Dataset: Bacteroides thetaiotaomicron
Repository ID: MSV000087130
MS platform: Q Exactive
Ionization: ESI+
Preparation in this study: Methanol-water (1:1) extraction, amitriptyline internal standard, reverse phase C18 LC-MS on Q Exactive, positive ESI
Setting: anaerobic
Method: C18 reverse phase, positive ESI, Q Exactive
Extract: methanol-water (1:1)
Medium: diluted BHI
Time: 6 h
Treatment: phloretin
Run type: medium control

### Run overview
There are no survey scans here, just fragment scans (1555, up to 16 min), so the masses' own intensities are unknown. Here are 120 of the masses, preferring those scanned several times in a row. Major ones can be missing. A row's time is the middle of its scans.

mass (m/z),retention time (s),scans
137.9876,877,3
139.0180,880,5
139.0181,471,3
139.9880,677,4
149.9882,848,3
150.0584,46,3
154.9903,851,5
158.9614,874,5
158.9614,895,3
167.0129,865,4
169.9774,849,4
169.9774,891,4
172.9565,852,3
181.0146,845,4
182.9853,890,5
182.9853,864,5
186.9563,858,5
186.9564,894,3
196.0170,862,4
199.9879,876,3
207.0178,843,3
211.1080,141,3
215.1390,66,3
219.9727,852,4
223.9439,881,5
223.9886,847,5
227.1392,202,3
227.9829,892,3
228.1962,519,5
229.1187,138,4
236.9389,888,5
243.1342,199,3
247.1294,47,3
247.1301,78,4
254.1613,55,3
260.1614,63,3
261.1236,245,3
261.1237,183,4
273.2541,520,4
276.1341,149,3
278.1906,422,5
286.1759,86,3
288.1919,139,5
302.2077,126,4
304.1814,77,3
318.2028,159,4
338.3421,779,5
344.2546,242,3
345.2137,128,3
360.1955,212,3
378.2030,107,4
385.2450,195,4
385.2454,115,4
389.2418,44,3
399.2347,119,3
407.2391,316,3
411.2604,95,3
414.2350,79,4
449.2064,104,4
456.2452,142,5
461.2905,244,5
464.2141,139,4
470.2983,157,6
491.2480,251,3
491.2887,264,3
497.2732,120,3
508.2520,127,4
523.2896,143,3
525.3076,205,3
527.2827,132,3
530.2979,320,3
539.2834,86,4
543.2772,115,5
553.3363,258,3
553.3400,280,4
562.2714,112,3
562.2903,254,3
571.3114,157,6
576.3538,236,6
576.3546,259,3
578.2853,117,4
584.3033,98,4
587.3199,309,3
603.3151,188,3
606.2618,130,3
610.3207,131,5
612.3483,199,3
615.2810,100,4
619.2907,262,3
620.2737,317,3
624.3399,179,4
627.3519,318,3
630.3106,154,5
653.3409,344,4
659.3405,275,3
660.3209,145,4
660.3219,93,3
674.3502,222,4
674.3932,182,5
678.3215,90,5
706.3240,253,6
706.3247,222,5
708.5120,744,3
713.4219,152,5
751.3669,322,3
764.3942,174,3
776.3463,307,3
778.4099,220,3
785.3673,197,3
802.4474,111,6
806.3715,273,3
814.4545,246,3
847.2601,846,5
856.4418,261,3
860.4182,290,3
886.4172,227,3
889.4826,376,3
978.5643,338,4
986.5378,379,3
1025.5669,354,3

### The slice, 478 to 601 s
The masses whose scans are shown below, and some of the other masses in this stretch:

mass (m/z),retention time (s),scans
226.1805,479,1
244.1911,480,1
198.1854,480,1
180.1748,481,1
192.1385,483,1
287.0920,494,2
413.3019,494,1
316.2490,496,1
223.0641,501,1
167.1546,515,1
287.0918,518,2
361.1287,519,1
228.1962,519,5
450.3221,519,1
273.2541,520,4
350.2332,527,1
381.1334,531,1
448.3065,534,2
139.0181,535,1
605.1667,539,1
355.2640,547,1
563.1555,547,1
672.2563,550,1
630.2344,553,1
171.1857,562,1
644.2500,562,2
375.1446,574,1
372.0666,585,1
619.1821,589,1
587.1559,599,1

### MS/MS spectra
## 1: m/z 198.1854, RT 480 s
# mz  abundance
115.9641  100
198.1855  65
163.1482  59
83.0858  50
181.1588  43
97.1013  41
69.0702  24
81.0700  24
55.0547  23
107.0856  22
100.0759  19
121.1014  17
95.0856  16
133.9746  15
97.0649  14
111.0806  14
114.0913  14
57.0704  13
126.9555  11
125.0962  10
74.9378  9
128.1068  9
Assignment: The ion is C12H24NO+. Confidence 1.00.
Peak formulas, by exact mass:
  m/z 55.0547 C4H7+ loss of C8H17NO
  m/z 57.0704 C4H9+ loss of C8H15NO
  m/z 69.0702 C5H9+ loss of C7H15NO
  m/z 81.0700 C6H9+ loss of C6H15NO
  m/z 83.0858 C6H11+ loss of C6H13NO
  m/z 95.0856 C7H11+ loss of C5H13NO
  m/z 97.0649 C6H9O+ loss of C6H15N
  m/z 97.1013 C7H13+ loss of C5H11NO
  m/z 100.0759 C5H10NO+ loss of C7H14
  m/z 107.0856 C8H11+
  m/z 111.0806 C7H11O+ loss of C5H13N
  m/z 114.0913 C6H12NO+ loss of C6H12
  m/z 121.1014 C9H13+
  m/z 125.0962 C8H13O+ loss of C4H11N
  m/z 128.1068 C7H14NO+ loss of C5H10
  m/z 163.1482 C12H19+ loss of H2O + NH3
  m/z 181.1588 C12H21O+ loss of NH3
  m/z 198.1855 C12H24NO+ (precursor)

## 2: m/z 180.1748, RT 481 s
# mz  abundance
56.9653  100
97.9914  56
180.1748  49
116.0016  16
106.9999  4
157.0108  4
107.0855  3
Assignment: Best ion formula, uncertain: C12H22N+. This ion alone may not settle the call. Much of the strong signal is not assigned to this ion.

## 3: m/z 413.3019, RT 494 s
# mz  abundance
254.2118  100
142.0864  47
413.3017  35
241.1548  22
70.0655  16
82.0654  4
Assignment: Candidate ion formulas, none certain: C22H41N2O5+, score 0.77. If right, neutral C22H40N2O5, [M+H]+. If C22H41N2O5+: fragment formulas: 254.2118 C15H28NO2+, 241.1548 C12H21N2O3+, 142.0864 C7H12NO2+, 82.0654 C5H8N+, 70.0655 C4H8N+. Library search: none.

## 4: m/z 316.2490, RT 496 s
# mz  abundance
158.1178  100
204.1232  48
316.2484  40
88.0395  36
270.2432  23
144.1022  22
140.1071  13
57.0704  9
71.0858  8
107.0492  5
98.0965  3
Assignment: The ion is C17H34NO4+. Confidence 1.00.
Peak formulas, by exact mass:
  m/z 57.0704 C4H9+
  m/z 71.0858 C5H11+
  m/z 88.0395 C3H6NO2+
  m/z 107.0492 C7H7O+
  m/z 140.1071 C8H14NO+ loss of C9H20O3
  m/z 144.1022 C7H14NO2+ loss of C10H20O2
  m/z 158.1178 C8H16NO2+ loss of C9H18O2
  m/z 204.1232 C9H18NO4+ loss of C8H16
  m/z 270.2432 C16H32NO2+ loss of CH2O2
  m/z 316.2484 C17H34NO4+ (precursor)

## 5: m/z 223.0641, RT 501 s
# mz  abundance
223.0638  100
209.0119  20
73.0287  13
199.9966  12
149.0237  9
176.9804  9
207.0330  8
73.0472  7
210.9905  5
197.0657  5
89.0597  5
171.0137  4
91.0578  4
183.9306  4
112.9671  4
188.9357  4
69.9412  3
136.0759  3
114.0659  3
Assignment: Fragments with one fitting formula: 136.0759 C8H10NO+, 89.0597 C4H9O2+, 73.0287 C3H5O2+. No formula scored well. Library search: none.

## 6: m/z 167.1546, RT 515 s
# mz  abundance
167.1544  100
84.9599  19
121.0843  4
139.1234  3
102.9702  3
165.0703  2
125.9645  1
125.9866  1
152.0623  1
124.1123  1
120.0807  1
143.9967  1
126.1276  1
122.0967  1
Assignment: Best ion formula, uncertain: C10H19N2+. The call may need more than this one scan.

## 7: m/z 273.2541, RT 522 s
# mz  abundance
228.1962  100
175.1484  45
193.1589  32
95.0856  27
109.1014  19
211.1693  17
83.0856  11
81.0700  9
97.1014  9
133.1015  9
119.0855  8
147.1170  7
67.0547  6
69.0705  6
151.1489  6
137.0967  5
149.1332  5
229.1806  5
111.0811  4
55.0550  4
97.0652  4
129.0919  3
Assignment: Losses from the precursor: C2H7N to 228.1962. Fragments with one fitting formula: 109.1014 C8H13+, 97.1014 C7H13+, 95.0856 C7H11+, 83.0856 C6H11+, 81.0700 C6H9+, 69.0705 C5H9+, 67.0547 C5H7+. Candidate ion formulas, none certain: C15H33N2O2+, score 0.21. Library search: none.

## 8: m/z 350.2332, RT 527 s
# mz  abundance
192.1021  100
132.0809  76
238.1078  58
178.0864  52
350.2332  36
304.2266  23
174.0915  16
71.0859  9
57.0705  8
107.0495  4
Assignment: Likely formula C20H31NO4 ([M+H]+, ion C20H32NO4+). Confidence 1.00. Class: Carboxylic acids and derivatives.
Peak formulas, by exact mass:
  m/z 57.0705 C4H9+
  m/z 71.0859 C5H11+
  m/z 107.0495 C7H7O+
  m/z 132.0809 C9H10N+
  m/z 174.0915 C11H12NO+ loss of C9H20O3
  m/z 178.0864 C10H12NO2+ loss of C10H20O2
  m/z 192.1021 C11H14NO2+ loss of C9H18O2
  m/z 238.1078 C12H16NO4+ loss of C8H16
  m/z 304.2266 C19H30NO2+ loss of CH2O2
  m/z 350.2332 C20H32NO4+ (precursor)
Candidates for C20H31NO4 [M+H]+, with the chance of each:
  CCCCC(CC)COC(=O)CCNC(Cc1ccccc1)C(=O)O (in silico) (16%)
  none of these (84%)

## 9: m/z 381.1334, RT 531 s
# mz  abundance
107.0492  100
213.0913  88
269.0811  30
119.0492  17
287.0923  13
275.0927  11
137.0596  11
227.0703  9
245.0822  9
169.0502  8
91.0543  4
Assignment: Formula only (level 4): ion C22H21O6+; adduct uncertain.
Peak formulas, by exact mass:
  m/z 107.0492 C7H7O+
  m/z 119.0492 C8H7O+
  m/z 137.0596 C8H9O2+
  m/z 169.0502 C8H9O4+
  m/z 213.0913 C14H13O2+ loss of C8H8O4
  m/z 227.0703 C14H11O3+ loss of C8H10O3
  m/z 269.0811 C16H13O4+ loss of C6H8O2
  m/z 275.0927 C15H15O5+ loss of C7H6O
  m/z 287.0923 C16H15O5+ loss of C6H6O

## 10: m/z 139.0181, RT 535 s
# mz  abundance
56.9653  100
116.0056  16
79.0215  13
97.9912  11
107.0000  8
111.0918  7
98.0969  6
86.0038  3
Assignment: Probably not a sample metabolite as such: calcium adduct ion, CaC4H7N2O+. Confidence 0.92.

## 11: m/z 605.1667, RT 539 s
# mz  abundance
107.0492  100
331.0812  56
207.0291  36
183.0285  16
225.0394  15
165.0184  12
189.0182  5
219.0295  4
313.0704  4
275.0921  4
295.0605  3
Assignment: Likely formula C32H28O12 ([M+H]+, ion C32H29O12+). Confidence 0.99.
Peak formulas, by exact mass:
  m/z 107.0492 C7H7O+
  m/z 165.0184 C8H5O4+
  m/z 183.0285 C8H7O5+
  m/z 207.0291 C10H7O5+
  m/z 219.0295 C11H7O5+
  m/z 225.0394 C10H9O6+
  m/z 331.0812 C17H15O7+

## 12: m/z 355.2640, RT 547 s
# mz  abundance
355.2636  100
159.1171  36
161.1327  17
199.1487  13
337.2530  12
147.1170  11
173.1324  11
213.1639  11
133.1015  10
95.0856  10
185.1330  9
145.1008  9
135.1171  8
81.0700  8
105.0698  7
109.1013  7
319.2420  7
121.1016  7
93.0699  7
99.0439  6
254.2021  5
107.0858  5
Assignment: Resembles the [M+H-2H2O]+ spectrum of Muricholic acid (CC(CCC(=O)O)C1CCC2C3C(O)C(O)C4CC(O)CCC4(C)C3CCC12C, m/z 373.2737); the precursor differs by -H2O. That gives C24H35O2+. The link is tentative.
Peak formulas, by exact mass:
  m/z 81.0700 C6H9+
  m/z 93.0699 C7H9+
  m/z 95.0856 C7H11+
  m/z 99.0439 C5H7O2+
  m/z 105.0698 C8H9+
  m/z 107.0858 C8H11+
  m/z 109.1013 C8H13+
  m/z 121.1016 C9H13+
  m/z 133.1015 C10H13+
  m/z 135.1171 C10H15+
  m/z 145.1008 C11H13+
  m/z 147.1170 C11H15+
  m/z 159.1171 C12H15+ loss of C12H20O2
  m/z 161.1327 C12H17+ loss of C12H18O2
  m/z 173.1324 C13H17+ loss of C11H18O2
  m/z 185.1330 C14H17+ loss of C10H18O2
  m/z 199.1487 C15H19+ loss of C9H16O2
  m/z 213.1639 C16H21+ loss of C8H14O2
  m/z 254.2021 C19H26+•
  m/z 319.2420 C24H31+ loss of 2 H2O
  m/z 337.2530 C24H33O+ loss of H2O
  m/z 355.2636 C24H35O2+ (precursor)

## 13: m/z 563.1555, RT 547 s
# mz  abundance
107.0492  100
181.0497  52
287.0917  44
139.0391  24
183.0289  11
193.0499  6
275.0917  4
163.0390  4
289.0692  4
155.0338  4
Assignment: The ion is C30H27O11+. Confidence 0.99.
Peak formulas, by exact mass:
  m/z 107.0492 C7H7O+
  m/z 139.0391 C7H7O3+
  m/z 163.0390 C9H7O3+
  m/z 181.0497 C9H9O4+
  m/z 183.0289 C8H7O5+
  m/z 193.0499 C10H9O4+
  m/z 275.0917 C15H15O5+
  m/z 287.0917 C16H15O5+

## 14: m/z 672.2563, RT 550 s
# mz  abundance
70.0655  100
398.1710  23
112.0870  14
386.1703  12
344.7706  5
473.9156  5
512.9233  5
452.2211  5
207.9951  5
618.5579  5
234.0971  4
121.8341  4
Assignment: Fragments with one fitting formula: 112.0870 C5H10N3+, 70.0655 C4H8N+. Candidate ion formulas, none certain: C36H38N3O10+, score 0.09. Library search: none.

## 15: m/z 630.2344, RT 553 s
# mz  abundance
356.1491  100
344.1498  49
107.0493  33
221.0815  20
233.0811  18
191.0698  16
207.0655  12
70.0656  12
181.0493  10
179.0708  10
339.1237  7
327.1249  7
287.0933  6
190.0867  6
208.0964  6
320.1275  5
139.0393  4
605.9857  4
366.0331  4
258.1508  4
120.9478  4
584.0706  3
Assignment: Candidate ion formulas, none certain: C35H36NO10+, score 0.56. If C35H36NO10+: peaks explained: 356.1491 C20H22NO5+, 344.1498 C19H22NO5+, 339.1237 C20H19O5+, 320.1275 C20H18NO3+, 233.0811 C13H13O4+, 221.0815 C12H13O4+, 208.0964 C11H14NO3+, 207.0655 C11H11O4+, 191.0698 C11H11O3+, 190.0867 C11H12NO2+, 181.0493 C9H9O4+, 179.0708 C10H11O3+, 139.0393 C7H7O3+, 107.0493 C7H7O+, 70.0656 C4H8N+. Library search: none.

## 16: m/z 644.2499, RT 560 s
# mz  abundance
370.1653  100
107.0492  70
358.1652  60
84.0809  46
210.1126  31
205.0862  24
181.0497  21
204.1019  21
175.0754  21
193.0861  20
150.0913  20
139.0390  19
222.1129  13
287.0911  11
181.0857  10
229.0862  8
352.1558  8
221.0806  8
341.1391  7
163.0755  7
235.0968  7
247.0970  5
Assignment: Best ion formula, uncertain: C36H38NO10+. Confidence 0.68.
Peak formulas, by exact mass:
  m/z 84.0809 C5H10N+
  m/z 107.0492 C7H7O+
  m/z 139.0390 C7H7O3+
  m/z 150.0913 C9H12NO+
  m/z 163.0755 C10H11O2+
  m/z 175.0754 C11H11O2+
  m/z 181.0497 C9H9O4+
  m/z 181.0857 C10H13O3+
  m/z 193.0861 C11H13O3+
  m/z 204.1019 C12H14NO2+
  m/z 205.0862 C12H13O3+
  m/z 210.1126 C11H16NO3+
  m/z 221.0806 C12H13O4+
  m/z 222.1129 C12H16NO3+
  m/z 229.0862 C14H13O3+
  m/z 235.0968 C13H15O4+
  m/z 247.0970 C14H15O4+
  m/z 287.0911 C16H15O5+
  m/z 341.1391 C20H21O5+
  m/z 352.1558 C21H22NO4+
  m/z 358.1652 C20H24NO5+
  m/z 370.1653 C21H24NO5+

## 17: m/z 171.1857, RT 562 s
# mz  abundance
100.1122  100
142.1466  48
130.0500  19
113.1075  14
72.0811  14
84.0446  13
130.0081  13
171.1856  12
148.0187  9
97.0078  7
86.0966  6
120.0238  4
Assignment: Likely formula C10H22N2 ([M+H]+, ion C10H23N2+). Confidence 0.73.
Peak formulas, by exact mass:
  m/z 72.0811 C4H10N+ loss of C6H13N
  m/z 86.0966 C5H12N+ loss of C5H11N
  m/z 100.1122 C6H14N+ loss of C4H9N
  m/z 113.1075 C6H13N2+ loss of C4H10
  m/z 171.1856 C10H23N2+ (precursor)

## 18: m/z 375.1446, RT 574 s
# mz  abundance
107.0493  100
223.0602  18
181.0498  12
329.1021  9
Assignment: Likely formula C20H22O7 ([M+H]+, ion C20H23O7+). Confidence 0.76.
Peak formulas, by exact mass:
  m/z 107.0493 C7H7O+
  m/z 181.0498 C9H9O4+ loss of C11H14O3
  m/z 223.0602 C11H11O5+ loss of C9H12O2
  m/z 329.1021 C18H17O6+ loss of C2H6O

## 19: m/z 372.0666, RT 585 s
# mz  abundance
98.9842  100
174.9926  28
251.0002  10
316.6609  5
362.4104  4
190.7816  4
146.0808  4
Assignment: Candidate ion formulas, none certain: C9H20NNaO11P+, score 0.25. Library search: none.

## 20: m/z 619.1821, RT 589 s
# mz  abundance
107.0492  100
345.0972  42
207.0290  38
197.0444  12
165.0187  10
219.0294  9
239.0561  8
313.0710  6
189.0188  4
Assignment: Likely formula C33H30O12 ([M+H]+, ion C33H31O12+). Confidence 0.89.
Peak formulas, by exact mass:
  m/z 107.0492 C7H7O+
  m/z 165.0187 C8H5O4+
  m/z 197.0444 C9H9O5+
  m/z 207.0290 C10H7O5+
  m/z 219.0294 C11H7O5+
  m/z 239.0561 C11H11O6+
  m/z 313.0710 C17H13O6+
  m/z 345.0972 C18H17O7+

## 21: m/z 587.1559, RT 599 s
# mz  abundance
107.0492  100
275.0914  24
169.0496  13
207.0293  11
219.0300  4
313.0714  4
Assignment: Best ion formula, uncertain: C32H27O11+. Confidence 0.79.
Peak formulas, by exact mass:
  m/z 107.0492 C7H7O+
  m/z 169.0496 C8H9O4+
  m/z 207.0293 C10H7O5+
  m/z 275.0914 C15H15O5+

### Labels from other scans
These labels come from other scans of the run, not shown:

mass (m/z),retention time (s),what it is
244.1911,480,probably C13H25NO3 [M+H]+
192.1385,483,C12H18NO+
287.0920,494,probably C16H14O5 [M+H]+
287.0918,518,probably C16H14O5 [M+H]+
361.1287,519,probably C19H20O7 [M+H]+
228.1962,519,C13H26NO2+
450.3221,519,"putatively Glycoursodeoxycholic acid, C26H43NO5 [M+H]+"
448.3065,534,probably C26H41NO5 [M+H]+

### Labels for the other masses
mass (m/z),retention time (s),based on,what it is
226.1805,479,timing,probably [M+H-H2O]+ of the molecule that gives 244.1911 (C13H25NO3)
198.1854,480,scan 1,C12H24NO+
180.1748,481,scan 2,tentatively C12H22N+ (the spectrum may be mixed)
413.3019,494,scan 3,not assigned
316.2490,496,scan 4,C17H34NO4+
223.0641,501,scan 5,not assigned
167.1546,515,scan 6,tentatively C10H19N2+
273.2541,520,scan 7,not assigned
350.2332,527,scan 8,probably C20H31NO4 [M+H]+
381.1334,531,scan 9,C22H21O6+
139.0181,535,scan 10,probably a calcium adduct ion
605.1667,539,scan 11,probably C32H28O12 [M+H]+
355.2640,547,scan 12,C24H35O2+
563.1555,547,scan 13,C30H27O11+
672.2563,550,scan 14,not assigned
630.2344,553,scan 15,not assigned
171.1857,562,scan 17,probably C10H22N2 [M+H]+
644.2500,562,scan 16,tentatively C36H38NO10+
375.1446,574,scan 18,probably C20H22O7 [M+H]+
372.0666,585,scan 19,not assigned
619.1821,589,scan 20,probably C33H30O12 [M+H]+
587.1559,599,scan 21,tentatively C32H27O11+

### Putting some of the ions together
- At 480 s, 2 masses probably come from one molecule, C13H25NO3: 244.1911 [M+H]+ and 226.1805 [M+H-H2O]+.